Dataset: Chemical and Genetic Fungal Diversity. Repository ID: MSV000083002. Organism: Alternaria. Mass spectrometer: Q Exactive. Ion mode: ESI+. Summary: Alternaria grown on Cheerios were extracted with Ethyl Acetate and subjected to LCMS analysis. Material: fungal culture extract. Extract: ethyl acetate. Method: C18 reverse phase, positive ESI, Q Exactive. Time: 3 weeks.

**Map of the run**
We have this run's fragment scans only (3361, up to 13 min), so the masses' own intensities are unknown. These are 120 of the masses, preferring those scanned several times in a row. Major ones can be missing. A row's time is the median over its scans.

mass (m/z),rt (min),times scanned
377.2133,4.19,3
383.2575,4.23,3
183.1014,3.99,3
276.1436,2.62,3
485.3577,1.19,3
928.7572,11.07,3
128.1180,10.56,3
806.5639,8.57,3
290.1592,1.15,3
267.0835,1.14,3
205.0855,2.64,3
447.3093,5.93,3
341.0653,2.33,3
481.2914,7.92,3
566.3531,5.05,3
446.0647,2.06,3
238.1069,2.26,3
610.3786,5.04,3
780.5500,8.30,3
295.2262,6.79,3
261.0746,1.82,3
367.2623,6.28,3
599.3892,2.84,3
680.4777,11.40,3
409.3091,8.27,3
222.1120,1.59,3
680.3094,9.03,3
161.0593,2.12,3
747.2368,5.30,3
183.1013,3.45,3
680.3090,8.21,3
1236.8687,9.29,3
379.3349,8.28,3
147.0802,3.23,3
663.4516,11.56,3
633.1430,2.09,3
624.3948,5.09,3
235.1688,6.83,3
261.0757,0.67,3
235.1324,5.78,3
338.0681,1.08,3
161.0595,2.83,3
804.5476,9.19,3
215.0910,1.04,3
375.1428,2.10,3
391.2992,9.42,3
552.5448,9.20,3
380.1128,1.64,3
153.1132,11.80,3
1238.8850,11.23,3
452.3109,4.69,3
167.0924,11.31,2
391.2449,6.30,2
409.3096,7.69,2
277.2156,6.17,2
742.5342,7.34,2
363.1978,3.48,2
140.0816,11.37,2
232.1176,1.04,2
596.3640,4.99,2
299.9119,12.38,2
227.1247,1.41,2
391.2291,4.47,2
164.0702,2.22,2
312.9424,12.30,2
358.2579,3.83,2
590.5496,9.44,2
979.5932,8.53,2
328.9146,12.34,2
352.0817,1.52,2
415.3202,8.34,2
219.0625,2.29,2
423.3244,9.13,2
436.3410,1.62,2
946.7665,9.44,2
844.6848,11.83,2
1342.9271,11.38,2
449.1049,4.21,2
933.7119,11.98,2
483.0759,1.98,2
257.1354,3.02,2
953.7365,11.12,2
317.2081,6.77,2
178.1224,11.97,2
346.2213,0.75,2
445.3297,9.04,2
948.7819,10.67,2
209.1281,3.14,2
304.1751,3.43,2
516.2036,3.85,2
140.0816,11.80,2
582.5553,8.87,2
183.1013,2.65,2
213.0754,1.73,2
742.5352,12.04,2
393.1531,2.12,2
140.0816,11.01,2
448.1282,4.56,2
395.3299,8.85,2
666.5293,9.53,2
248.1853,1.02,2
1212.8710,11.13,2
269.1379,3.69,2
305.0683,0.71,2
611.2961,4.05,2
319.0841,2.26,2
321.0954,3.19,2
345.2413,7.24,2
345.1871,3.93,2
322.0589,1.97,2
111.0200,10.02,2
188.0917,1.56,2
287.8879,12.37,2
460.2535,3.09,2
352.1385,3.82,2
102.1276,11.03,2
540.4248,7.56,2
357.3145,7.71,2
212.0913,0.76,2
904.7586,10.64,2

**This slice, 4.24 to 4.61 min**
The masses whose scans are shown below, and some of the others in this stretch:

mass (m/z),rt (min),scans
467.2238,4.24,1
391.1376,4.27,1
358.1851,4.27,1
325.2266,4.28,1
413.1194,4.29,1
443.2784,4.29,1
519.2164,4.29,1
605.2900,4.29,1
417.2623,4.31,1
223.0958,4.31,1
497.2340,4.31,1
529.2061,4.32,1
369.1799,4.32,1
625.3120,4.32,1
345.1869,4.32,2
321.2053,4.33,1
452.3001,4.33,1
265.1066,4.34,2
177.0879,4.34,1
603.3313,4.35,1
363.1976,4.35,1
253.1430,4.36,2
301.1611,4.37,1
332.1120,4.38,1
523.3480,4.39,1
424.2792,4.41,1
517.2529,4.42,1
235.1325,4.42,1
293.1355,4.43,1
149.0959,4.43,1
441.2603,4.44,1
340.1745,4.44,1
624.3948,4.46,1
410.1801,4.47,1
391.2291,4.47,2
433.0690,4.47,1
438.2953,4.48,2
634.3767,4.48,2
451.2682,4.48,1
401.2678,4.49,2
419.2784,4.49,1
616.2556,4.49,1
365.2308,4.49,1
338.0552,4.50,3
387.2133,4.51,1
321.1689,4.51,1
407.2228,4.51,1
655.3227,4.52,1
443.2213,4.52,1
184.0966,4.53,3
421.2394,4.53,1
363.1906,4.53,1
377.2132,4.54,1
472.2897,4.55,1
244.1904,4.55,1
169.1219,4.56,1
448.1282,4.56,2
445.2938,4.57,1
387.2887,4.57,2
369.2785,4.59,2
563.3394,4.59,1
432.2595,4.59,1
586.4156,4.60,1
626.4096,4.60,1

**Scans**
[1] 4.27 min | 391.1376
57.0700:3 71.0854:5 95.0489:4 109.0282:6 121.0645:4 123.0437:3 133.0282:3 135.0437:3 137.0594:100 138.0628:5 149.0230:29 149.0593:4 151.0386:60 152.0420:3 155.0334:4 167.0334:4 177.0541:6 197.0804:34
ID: Composition C20H23O8+; not identified further.
Assigned peaks:
- 197.0804 C10H13O4+ (C10H10O4 lost)
- 177.0541 C10H9O3+
- 167.0334 C8H7O4+
- 155.0334 C7H7O4+
- 151.0386 C8H7O3+
- 149.0593 C9H9O2+
- 149.0230 C8H5O3+
- 137.0594 C8H9O2+
- 121.0645 C8H9O+
- 109.0282 C6H5O2+
- 95.0489 C6H7O+
- 71.0854 C5H11+

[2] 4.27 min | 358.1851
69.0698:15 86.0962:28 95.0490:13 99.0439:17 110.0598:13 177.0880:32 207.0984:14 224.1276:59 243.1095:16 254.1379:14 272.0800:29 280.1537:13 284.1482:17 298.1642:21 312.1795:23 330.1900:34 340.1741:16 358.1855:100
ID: Composition C17H28NO7+; not identified further.
Assigned peaks:
- 358.1855 C17H28NO7+ (precursor)
- 340.1741 C17H26NO6+ (H2O lost)
- 330.1900 C16H28NO6+ (CO lost)
- 312.1795 C16H26NO5+ (CH2O2 lost)
- 298.1642 C15H24NO5+ (C2H4O2 lost)
- 284.1482 C14H22NO5+ (C3H6O2 lost)
- 280.1537 C15H22NO4+ (C2H6O3 lost)
- 254.1379 C13H20NO4+ (C4H8O3 lost)
- 243.1095 C11H17NO5+•
- 224.1276 C12H18NO3+ (C5H10O4 lost)
- 110.0598 C6H8NO+
- 99.0439 C5H7O2+
- 95.0490 C6H7O+
- 86.0962 C5H12N+
- 69.0698 C5H9+

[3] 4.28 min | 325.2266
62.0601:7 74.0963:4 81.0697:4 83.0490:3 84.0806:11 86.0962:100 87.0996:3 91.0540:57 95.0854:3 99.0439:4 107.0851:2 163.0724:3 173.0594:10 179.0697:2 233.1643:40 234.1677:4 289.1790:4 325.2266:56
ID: Formula C21H29N2O, ion [M]+. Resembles Denatonium (CC[N+](CC)(CC(=O)Nc1c(C)cccc1C)Cc1ccccc1) but not peak for peak; possibly an isomer.
Assigned peaks:
- 325.2266 C21H29N2O+ (precursor)
- 233.1643 C14H21N2O+ (C7H8 lost)
- 91.0540 C7H7+
- 86.0962 C5H12N+
- 84.0806 C5H10N+

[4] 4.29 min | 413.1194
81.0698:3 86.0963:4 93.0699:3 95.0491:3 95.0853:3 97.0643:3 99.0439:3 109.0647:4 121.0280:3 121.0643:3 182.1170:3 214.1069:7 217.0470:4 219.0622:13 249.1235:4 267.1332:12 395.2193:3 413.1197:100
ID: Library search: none. Formula: undetermined. Small ions: 121.0643 C8H9O+, 109.0647 C7H9O+, 99.0439 C5H7O2+, 97.0643 C6H9O+, 95.0853 C7H11+, 95.0491 C6H7O+, 93.0699 C7H9+, 86.0963 C5H12N+, 81.0698 C6H9+. Commonly read as 86.0963 (leucine or isoleucine immonium), though other structures fit.

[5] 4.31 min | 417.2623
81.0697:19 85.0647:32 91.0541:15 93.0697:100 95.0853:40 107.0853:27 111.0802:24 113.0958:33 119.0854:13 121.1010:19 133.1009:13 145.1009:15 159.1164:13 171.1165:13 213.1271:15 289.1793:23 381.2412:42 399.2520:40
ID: Composition C25H37O5+; not identified further.
Assigned peaks:
- 399.2520 C25H35O4+ (H2O lost)
- 381.2412 C25H33O3+ (2 H2O lost)
- 289.1793 C18H25O3+ (C7H12O2 lost)
- 213.1271 C15H17O+
- 171.1165 C13H15+
- 159.1164 C12H15+
- 145.1009 C11H13+
- 133.1009 C10H13+
- 121.1010 C9H13+
- 119.0854 C9H11+
- 113.0958 C7H13O+
- 111.0802 C7H11O+
- 107.0853 C8H11+
- 95.0853 C7H11+
- 93.0697 C7H9+
- 91.0541 C7H7+
- 85.0647 C5H9O+
- 81.0697 C6H9+

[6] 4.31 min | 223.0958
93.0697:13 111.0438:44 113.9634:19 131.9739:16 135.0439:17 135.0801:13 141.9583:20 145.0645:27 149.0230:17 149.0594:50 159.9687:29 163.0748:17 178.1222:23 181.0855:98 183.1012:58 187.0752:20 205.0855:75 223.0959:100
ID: Ion C12H15O4+, likely [M+H]+ of C12H14O4; structure open.
Assigned peaks:
- 223.0959 C12H15O4+ (precursor)
- 205.0855 C12H13O3+ (H2O lost)
- 187.0752 C12H11O2+ (2 H2O lost)
- 181.0855 C10H13O3+ (C2H2O lost)
- 163.0748 C10H11O2+ (C2H4O2 lost)
- 149.0594 C9H9O2+ (C3H6O2 lost)
- 149.0230 C8H5O3+ (C4H10O lost)
- 145.0645 C10H9O+ (C2H6O3 lost)
- 135.0801 C9H11O+ (C3H4O3 lost)
- 135.0439 C8H7O2+ (C4H8O2 lost)
- 111.0438 C6H7O2+ (C6H8O2 lost)
- 93.0697 C7H9+ (C5H6O4 lost)

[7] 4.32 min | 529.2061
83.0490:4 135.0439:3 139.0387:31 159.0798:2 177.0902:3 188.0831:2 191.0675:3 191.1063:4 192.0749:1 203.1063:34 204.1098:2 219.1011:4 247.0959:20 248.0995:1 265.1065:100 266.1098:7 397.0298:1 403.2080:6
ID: Composition C28H33O10+; not identified further.
Assigned peaks:
- 265.1065 C14H17O5+
- 247.0959 C14H15O4+
- 203.1063 C13H15O2+
- 139.0387 C7H7O3+
- 83.0490 C5H7O+

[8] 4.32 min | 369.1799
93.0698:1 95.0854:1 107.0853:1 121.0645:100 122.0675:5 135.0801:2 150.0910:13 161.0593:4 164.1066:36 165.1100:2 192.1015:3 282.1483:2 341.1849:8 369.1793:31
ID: Composition C21H25N2O4+; not identified further. Class: Carboxylic acids and derivatives.
Assigned peaks:
- 369.1793 C21H25N2O4+ (precursor)
- 341.1849 C20H25N2O3+ (CO lost)
- 164.1066 C10H14NO+
- 161.0593 C10H9O2+
- 150.0910 C9H12NO+
- 121.0645 C8H9O+

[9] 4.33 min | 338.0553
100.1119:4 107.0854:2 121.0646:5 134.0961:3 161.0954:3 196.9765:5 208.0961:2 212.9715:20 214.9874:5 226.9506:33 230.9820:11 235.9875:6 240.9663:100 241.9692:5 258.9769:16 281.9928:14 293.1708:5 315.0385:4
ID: Likely inorganic or metal-containing ion.

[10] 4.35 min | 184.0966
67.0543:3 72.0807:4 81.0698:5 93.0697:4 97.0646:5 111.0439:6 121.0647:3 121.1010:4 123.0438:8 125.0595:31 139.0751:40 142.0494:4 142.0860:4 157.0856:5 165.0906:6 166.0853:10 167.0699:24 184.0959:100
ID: Ion C9H14NO3+, likely [M+H]+ of C9H13NO3; structure open.
Assigned peaks:
- 184.0959 C9H14NO3+ (precursor)
- 167.0699 C9H11O3+ (NH3 lost)
- 166.0853 C9H12NO2+ (H2O lost)
- 157.0856 C8H13O3+ (HCN lost)
- 142.0860 C7H12NO2+ (C2H2O lost)
- 142.0494 C6H8NO3+ (C3H6 lost)
- 139.0751 C8H11O2+ (CH3NO lost)
- 125.0595 C7H9O2+ (C2H5NO lost)
- 123.0438 C7H7O2+ (C2H7NO lost)
- 121.0647 C8H9O+ (CH5NO2 lost)
- 111.0439 C6H7O2+ (C3H7NO lost)
- 97.0646 C6H9O+ (C3H5NO2 lost)
- 93.0697 C7H9+ (C2H5NO3 lost)
- 81.0698 C6H9+ (C3H5NO3 lost)
- 72.0807 C4H10N+ (C5H4O3 lost)
- 67.0543 C5H7+ (C4H7NO3 lost)
Structure candidates for C9H13NO3 [M+H]+, most likely first:
- 3-Aipta, CC(=O)C1=C(O)C(C(C)C)NC1=O: 0.20
- not listed: 0.80

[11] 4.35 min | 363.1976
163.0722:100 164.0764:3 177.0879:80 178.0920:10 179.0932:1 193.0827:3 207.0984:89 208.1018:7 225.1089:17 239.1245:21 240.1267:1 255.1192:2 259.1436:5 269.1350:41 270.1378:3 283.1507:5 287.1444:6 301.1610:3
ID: Ion C13H27N6O6+, likely [M+H]+ of C13H26N6O6; structure open. Class: Organonitrogen compounds.
Assigned peaks:
- 283.1507 C11H19N6O3+
- 269.1350 C10H17N6O3+
- 177.0879 C7H9N6+
- 163.0722 C6H7N6+
Structure candidates for C13H26N6O6 [M+H]+, most likely first:
- COCN(CO)c1nc(N(CO)COC)nc(N(COC)COC)n1: 0.46
- COCN(COC)c1nc(N(CO)CO)nc(N(COC)COC)n1: 0.23
- not listed: 0.31

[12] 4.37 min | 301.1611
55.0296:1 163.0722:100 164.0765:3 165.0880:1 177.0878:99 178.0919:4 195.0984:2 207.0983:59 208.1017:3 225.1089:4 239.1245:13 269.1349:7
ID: Ion C11H21N6O4+, likely [M+H]+ of C11H20N6O4; structure open.
Assigned peaks:
- 269.1349 C10H17N6O3+ (CH4O lost)
- 239.1245 C9H15N6O2+ (C2H6O2 lost)
- 225.1089 C8H13N6O2+ (C3H8O2 lost)
- 207.0983 C8H11N6O+
- 163.0722 C6H7N6+
Structure candidates, most likely first:
- COCNc1nc(N(CO)COC)nc(N(CO)COC)n1 as [M+H-H2O]+: 0.18
- COCNc1nc(NC(C)=O)nc(N(COC)COC)n1 as [M+H]+: 0.07
- COCN(CO)c1nc(NCO)nc(N(COC)COC)n1 as [M+H-H2O]+: 0.06
- COCNc1nc(N(C)COC)nc(N(C=O)COC)n1 as [M+H]+: 0.04
- not listed: 0.65

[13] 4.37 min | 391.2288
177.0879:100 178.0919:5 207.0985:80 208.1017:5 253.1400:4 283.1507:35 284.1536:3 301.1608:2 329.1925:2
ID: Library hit: Hexa(methoxymethyl)melamine; C15H30N6O6; [M+H]+; COCN(COC)c1nc(N(COC)COC)nc(N(COC)COC)n1. (Organonitrogen compounds).
Assigned peaks:
- 329.1925 C13H25N6O4+ (C2H6O2 lost)
- 301.1608 C11H21N6O4+ (C4H10O2 lost)
- 207.0985 C8H11N6O+
- 177.0879 C7H9N6+

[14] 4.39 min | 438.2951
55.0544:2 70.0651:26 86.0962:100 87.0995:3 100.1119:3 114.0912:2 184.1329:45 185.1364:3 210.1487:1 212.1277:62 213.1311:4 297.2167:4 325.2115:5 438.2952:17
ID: Ion C23H40N3O5+, likely [M+H]+ of C23H39N3O5; structure open. Class: Peptidomimetics.
Assigned peaks:
- 438.2952 C23H40N3O5+ (precursor)
- 325.2115 C17H29N2O4+ (C6H11NO lost)
- 212.1277 C11H18NO3+
- 184.1329 C10H18NO2+
- 86.0962 C5H12N+
- 70.0651 C4H8N+

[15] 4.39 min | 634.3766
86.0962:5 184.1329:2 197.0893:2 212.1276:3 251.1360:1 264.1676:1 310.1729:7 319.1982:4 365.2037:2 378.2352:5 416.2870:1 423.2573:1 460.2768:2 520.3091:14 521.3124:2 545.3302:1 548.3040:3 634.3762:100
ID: Ion C30H53N5NaO8+, likely [M+Na]+ of C30H53N5O8; structure open. Class: Peptidomimetics.
Assigned peaks:
- 634.3762 C30H53N5NaO8+ (precursor)
- 548.3040 C25H43N5NaO7+ (C5H10O lost)
- 545.3302 C27H46N4NaO6+ (C3H7NO2 lost)
- 520.3091 C24H43N5NaO6+ (C6H10O2 lost)
- 423.2573 C19H36N4NaO5+
- 319.1982 C16H28N2NaO3+
- 310.1729 C13H25N3NaO4+
- 264.1676 C12H23N3NaO2+
- 251.1360 C11H20N2NaO3+
- 212.1276 C11H18NO3+
- 197.0893 C7H14N2NaO3+
- 184.1329 C10H18NO2+
- 86.0962 C5H12N+

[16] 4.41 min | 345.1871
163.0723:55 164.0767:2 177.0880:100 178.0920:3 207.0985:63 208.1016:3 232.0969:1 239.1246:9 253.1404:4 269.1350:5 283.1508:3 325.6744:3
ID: Appears at about the same time as scan 11, and together they fit one molecule, C13H26N6O6, as [M+H]+ there and [M+H-H2O]+ here. The ion is then C13H25N6O5+.
Assigned peaks:
- 269.1350 C10H17N6O3+ (C3H8O2 lost)
- 239.1246 C9H15N6O2+ (C4H10O3 lost)
- 177.0880 C7H9N6+
- 163.0723 C6H7N6+

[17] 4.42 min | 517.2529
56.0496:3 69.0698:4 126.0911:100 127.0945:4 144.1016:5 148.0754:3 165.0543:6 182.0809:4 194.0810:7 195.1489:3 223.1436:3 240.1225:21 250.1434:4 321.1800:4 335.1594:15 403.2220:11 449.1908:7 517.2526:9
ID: Ion formula probably C27H37N2O8+.
Assigned peaks:
- 517.2526 C27H37N2O8+ (precursor)
- 449.1908 C22H29N2O8+ (C5H8 lost)
- 403.2220 C22H31N2O5+ (C5H6O3 lost)
- 335.1594 C17H23N2O5+ (C10H14O3 lost)
- 321.1800 C17H25N2O4+ (C10H12O4 lost)
- 250.1434 C14H20NO3+
- 240.1225 C12H18NO4+
- 194.0810 C10H12NO3+
- 165.0543 C9H9O3+
- 144.1016 C7H14NO2+
- 126.0911 C7H12NO+

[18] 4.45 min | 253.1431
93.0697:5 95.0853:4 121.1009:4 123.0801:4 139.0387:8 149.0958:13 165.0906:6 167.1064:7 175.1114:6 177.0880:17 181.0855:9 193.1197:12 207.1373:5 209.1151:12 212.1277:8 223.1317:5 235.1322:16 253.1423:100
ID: Ion C14H21O4+, likely [M+H]+ of C14H20O4; structure open.
Assigned peaks:
- 253.1423 C14H21O4+ (precursor)
- 235.1322 C14H19O3+ (H2O lost)
- 223.1317 C13H19O3+ (CH2O lost)
- 207.1373 C13H19O2+ (CH2O2 lost)
- 181.0855 C10H13O3+ (C4H8O lost)
- 175.1114 C12H15O+ (C2H6O3 lost)
- 167.1064 C10H15O2+ (C4H6O2 lost)
- 165.0906 C10H13O2+ (C4H8O2 lost)
- 149.0958 C10H13O+ (C4H8O3 lost)
- 139.0387 C7H7O3+ (C7H14O lost)
- 123.0801 C8H11O+ (C6H10O3 lost)
- 121.1009 C9H13+ (C5H8O4 lost)
- 95.0853 C7H11+ (C7H10O4 lost)
- 93.0697 C7H9+ (C7H12O4 lost)
Structure candidates for C14H20O4 [M+H]+, most likely first:
- CCC(C=C(C)c1cc(OC)c(C)c(=O)o1)CO: 0.10
- not listed: 0.90

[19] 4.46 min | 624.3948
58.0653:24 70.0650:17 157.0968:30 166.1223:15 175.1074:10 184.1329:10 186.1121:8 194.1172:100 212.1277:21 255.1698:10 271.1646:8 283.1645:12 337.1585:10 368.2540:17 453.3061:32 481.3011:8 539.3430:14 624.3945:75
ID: Ion C31H54N5O8+, likely [M+H]+ of C31H53N5O8; structure open. Class: Peptidomimetics.
Assigned peaks:
- 624.3945 C31H54N5O8+ (precursor)
- 539.3430 C27H47N4O7+ (C4H7NO lost)
- 481.3011 C24H41N4O6+ (C7H13NO2 lost)
- 453.3061 C23H41N4O5+ (C8H13NO3 lost)
- 368.2540 C19H34N3O4+
- 337.1585 C25H21O+
- 283.1645 C14H23N2O4+
- 271.1646 C13H23N2O4+
- 255.1698 C13H23N2O3+
- 212.1277 C11H18NO3+
- 194.1172 C11H16NO2+
- 186.1121 C9H16NO3+
- 184.1329 C10H18NO2+
- 175.1074 C7H15N2O3+
- 166.1223 C10H16NO+
- 157.0968 C7H13N2O2+
- 70.0650 C4H8N+
- 58.0653 C3H8N+

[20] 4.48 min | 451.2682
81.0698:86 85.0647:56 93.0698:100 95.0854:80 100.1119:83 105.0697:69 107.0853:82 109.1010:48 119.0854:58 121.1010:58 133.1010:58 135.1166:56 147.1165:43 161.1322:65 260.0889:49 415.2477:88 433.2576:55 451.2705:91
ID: Composition C25H39O7+; not identified further. Another ion of the same compound would help confirm this.
Assigned peaks:
- 451.2705 C25H39O7+ (precursor)
- 433.2576 C25H37O6+ (H2O lost)
- 415.2477 C25H35O5+ (2 H2O lost)
- 260.0889 C11H16O7+•
- 161.1322 C12H17+
- 147.1165 C11H15+
- 135.1166 C10H15+
- 133.1010 C10H13+
- 121.1010 C9H13+
- 119.0854 C9H11+
- 109.1010 C8H13+
- 107.0853 C8H11+
- 105.0697 C8H9+
- 95.0854 C7H11+
- 93.0698 C7H9+
- 85.0647 C5H9O+
- 81.0698 C6H9+

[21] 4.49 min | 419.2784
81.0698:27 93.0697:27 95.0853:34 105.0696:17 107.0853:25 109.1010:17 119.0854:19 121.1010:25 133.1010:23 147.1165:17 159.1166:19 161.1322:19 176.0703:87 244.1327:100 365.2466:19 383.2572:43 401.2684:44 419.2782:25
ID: Ion formula probably C25H39O5+.
Assigned peaks:
- 419.2782 C25H39O5+ (precursor)
- 401.2684 C25H37O4+ (H2O lost)
- 383.2572 C25H35O3+ (2 H2O lost)
- 365.2466 C25H33O2+ (3 H2O lost)
- 161.1322 C12H17+
- 159.1166 C12H15+
- 147.1165 C11H15+
- 133.1010 C10H13+
- 121.1010 C9H13+
- 119.0854 C9H11+
- 109.1010 C8H13+
- 107.0853 C8H11+
- 105.0696 C8H9+
- 95.0853 C7H11+
- 93.0697 C7H9+
- 81.0698 C6H9+

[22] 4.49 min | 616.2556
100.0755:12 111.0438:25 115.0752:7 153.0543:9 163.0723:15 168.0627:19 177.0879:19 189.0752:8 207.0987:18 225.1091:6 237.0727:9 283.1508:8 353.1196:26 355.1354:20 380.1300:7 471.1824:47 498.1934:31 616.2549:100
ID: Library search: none. Formula candidates: C26H43NNaO14+ 0.13. Small ions: 153.0543 C8H9O3+, 115.0752 C6H11O2+, 111.0438 C6H7O2+, 100.0755 C5H10NO+.

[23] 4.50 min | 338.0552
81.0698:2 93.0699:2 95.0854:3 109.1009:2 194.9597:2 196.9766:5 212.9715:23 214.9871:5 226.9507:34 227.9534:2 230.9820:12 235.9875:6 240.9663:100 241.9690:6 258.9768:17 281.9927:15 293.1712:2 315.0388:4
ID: Likely inorganic or metal-containing ion.

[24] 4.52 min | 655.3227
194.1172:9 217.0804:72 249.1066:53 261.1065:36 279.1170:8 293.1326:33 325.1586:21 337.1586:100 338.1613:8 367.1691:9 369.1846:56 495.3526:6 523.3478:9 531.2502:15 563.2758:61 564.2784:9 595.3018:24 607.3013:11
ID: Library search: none. Formula: undetermined. Precursor loses C2H4O2 to 595.3018.

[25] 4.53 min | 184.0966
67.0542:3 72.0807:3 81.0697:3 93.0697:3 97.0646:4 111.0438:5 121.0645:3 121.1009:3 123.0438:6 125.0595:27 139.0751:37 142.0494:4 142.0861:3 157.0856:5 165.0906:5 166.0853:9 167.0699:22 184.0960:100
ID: Ion C9H14NO3+, likely [M+H]+ of C9H13NO3; structure open.
Assigned peaks:
- 184.0960 C9H14NO3+ (precursor)
- 167.0699 C9H11O3+ (NH3 lost)
- 166.0853 C9H12NO2+ (H2O lost)
- 157.0856 C8H13O3+ (HCN lost)
- 142.0861 C7H12NO2+ (C2H2O lost)
- 142.0494 C6H8NO3+ (C3H6 lost)
- 139.0751 C8H11O2+ (CH3NO lost)
- 125.0595 C7H9O2+ (C2H5NO lost)
- 123.0438 C7H7O2+ (C2H7NO lost)
- 121.0645 C8H9O+ (CH5NO2 lost)
- 111.0438 C6H7O2+ (C3H7NO lost)
- 97.0646 C6H9O+ (C3H5NO2 lost)
- 93.0697 C7H9+ (C2H5NO3 lost)
- 81.0697 C6H9+ (C3H5NO3 lost)
- 72.0807 C4H10N+ (C5H4O3 lost)
- 67.0542 C5H7+ (C4H7NO3 lost)
Structure candidates for C9H13NO3 [M+H]+, most likely first:
- 3-Aipta, CC(=O)C1=C(O)C(C(C)C)NC1=O: 0.20
- not listed: 0.80

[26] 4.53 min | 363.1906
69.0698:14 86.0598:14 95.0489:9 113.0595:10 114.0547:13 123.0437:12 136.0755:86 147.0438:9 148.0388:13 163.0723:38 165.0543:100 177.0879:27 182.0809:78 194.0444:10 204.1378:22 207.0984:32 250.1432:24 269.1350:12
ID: Ion C19H27N2O5+, likely [M+H]+ of C19H26N2O5; structure open. Class: Carboxylic acids and derivatives.
Assigned peaks:
- 250.1432 C14H20NO3+ (C5H7NO2 lost)
- 204.1378 C13H18NO+ (C6H9NO4 lost)
- 194.0444 C9H8NO4+ (C10H19NO lost)
- 182.0809 C9H12NO3+ (C10H15NO2 lost)
- 165.0543 C9H9O3+ (C10H18N2O2 lost)
- 148.0388 C8H6NO2+
- 147.0438 C9H7O2+
- 136.0755 C8H10NO+
- 123.0437 C7H7O2+
- 114.0547 C5H8NO2+
- 113.0595 C6H9O2+
- 95.0489 C6H7O+
- 86.0598 C4H8NO+
- 69.0698 C5H9+
Structure candidates for C19H26N2O5 [M+H]+, most likely first:
- CC(=O)NC(C)C(=O)NC(Cc1ccc(OCC=C(C)C)cc1)C(=O)O (in silico): 0.21
- not listed: 0.79

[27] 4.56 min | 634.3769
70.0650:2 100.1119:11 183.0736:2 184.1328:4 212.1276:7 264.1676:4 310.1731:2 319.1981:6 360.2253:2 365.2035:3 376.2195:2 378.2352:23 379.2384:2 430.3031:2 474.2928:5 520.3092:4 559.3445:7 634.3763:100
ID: Ion C30H53N5NaO8+, likely [M+Na]+ of C30H53N5O8; structure open.
Assigned peaks:
- 634.3763 C30H53N5NaO8+ (precursor)
- 559.3445 C28H48N4NaO6+ (C2H5NO2 lost)
- 520.3092 C24H43N5NaO6+ (C6H10O2 lost)
- 360.2253 C18H31N3NaO3+
- 310.1731 C13H25N3NaO4+
- 264.1676 C12H23N3NaO2+
- 212.1276 C11H18NO3+
- 184.1328 C10H18NO2+
- 183.0736 C6H12N2NaO3+
- 100.1119 C6H14N+
- 70.0650 C4H8N+

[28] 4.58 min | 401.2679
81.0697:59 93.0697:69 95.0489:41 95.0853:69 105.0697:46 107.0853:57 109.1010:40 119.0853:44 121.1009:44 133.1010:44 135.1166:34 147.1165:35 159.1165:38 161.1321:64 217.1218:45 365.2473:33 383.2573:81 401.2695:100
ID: Level 3: C25H36O4 | [M+H]+ | CC(C(=O)O)C1CCC2(C)C3C(=O)C=C4C(CCC(=O)C4(C)C)C3(C)CCC12C or isomer. Belongs to Lipids and lipid-like molecules > Steroids and steroid derivatives.
Assigned peaks:
- 401.2695 C25H37O4+ (precursor)
- 383.2573 C25H35O3+ (H2O lost)
- 161.1321 C12H17+
- 159.1165 C12H15+
- 147.1165 C11H15+
- 135.1166 C10H15+
- 133.1010 C10H13+
- 121.1009 C9H13+
- 119.0853 C9H11+
- 109.1010 C8H13+
- 107.0853 C8H11+
- 105.0697 C8H9+
- 95.0853 C7H11+
- 93.0697 C7H9+
- 81.0697 C6H9+

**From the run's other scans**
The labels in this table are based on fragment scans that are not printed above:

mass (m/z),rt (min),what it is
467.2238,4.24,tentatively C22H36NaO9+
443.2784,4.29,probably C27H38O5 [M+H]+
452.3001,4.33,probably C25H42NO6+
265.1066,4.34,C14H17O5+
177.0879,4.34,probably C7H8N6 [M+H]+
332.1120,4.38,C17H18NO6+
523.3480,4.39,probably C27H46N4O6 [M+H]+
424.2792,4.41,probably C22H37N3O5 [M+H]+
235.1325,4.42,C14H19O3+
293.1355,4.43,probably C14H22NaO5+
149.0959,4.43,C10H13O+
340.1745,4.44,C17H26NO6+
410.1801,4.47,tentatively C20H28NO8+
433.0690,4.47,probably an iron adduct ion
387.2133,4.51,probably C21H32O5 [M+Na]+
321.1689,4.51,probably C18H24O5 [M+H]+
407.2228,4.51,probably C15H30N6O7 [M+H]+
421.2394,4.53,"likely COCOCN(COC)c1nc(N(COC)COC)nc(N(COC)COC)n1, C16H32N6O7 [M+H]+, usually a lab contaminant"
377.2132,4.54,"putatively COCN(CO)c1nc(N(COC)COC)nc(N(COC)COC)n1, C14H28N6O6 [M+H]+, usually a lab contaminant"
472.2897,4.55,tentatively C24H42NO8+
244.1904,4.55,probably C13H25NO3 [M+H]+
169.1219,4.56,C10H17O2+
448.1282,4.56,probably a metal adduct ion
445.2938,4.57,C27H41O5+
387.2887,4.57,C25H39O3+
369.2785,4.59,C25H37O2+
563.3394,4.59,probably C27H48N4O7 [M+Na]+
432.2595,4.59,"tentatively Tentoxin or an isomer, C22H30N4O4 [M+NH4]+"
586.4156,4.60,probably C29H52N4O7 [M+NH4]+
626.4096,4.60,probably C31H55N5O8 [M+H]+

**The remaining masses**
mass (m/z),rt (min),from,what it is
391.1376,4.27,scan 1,C20H23O8+
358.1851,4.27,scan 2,C17H28NO7+
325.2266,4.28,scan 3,"tentatively Denatonium or an isomer, C21H29N2O [M]+, usually a lab contaminant"
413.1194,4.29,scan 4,unlabelled
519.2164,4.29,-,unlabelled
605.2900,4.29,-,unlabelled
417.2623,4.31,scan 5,C25H37O5+
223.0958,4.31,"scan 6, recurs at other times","probably C12H14O4 [M+H]+ (perhaps background, or a peak's tail)"
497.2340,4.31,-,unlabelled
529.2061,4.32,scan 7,C28H33O10+
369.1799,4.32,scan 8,C21H25N2O4+
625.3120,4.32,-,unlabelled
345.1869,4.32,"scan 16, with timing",probably [M+H-H2O]+ of the molecule that gives 363.1976 (C13H26N6O6)
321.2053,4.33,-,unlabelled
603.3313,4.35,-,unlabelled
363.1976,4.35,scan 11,probably C13H26N6O6 [M+H]+
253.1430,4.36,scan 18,probably C14H20O4 [M+H]+
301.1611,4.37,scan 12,probably C11H20N6O4 [M+H]+
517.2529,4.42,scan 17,tentatively C27H37N2O8+
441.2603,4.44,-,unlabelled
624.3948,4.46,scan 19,probably C31H53N5O8 [M+H]+
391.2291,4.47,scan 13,"putatively Hexa(methoxymethyl)melamine, C15H30N6O6 [M+H]+, usually a lab contaminant"
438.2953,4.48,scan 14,probably C23H39N3O5 [M+H]+
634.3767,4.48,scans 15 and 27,probably C30H53N5O8 [M+Na]+
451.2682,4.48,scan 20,probably C25H39O7+
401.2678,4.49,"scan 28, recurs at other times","tentatively CC(C(=O)O)C1CCC2(C)C3C(=O)C=C4C(CCC(=O)C4(C)C)C3(C)CCC12C or an isomer, C25H36O4 [M+H]+ (perhaps background, or a peak's tail)"
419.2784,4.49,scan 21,tentatively C25H39O5+
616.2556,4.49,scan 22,unlabelled
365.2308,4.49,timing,probably [M+H]+ of the molecule that gives 387.2133 (C21H32O5)
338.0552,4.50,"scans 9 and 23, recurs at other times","probably an inorganic or metal-containing ion (perhaps background, or a peak's tail)"
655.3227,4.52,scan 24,unlabelled
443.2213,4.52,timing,"probably [M+Na]+ of the molecule that gives 421.2394 (likely COCOCN(COC)c1nc(N(COC)COC)nc(N(COC)COC)n1), usually a lab contaminant"
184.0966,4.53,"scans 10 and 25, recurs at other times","probably C9H13NO3 [M+H]+ (perhaps background, or a peak's tail)"
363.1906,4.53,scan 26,probably C19H26N2O5 [M+H]+

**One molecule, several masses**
- At 4.35 min, 2 masses probably come from one molecule, C13H26N6O6: 363.1976 [M+H]+ and 345.1869 [M+H-H2O]+.
- At 4.51 min, 2 masses probably come from one molecule, C21H32O5: 387.2133 [M+Na]+ and 365.2308 [M+H]+.
- At 4.53 min, 2 masses probably come from one molecule, likely COCOCN(COC)c1nc(N(COC)COC)nc(N(COC)COC)n1 (C16H32N6O7), usually a lab contaminant: 421.2394 [M+H]+ and 443.2213 [M+Na]+.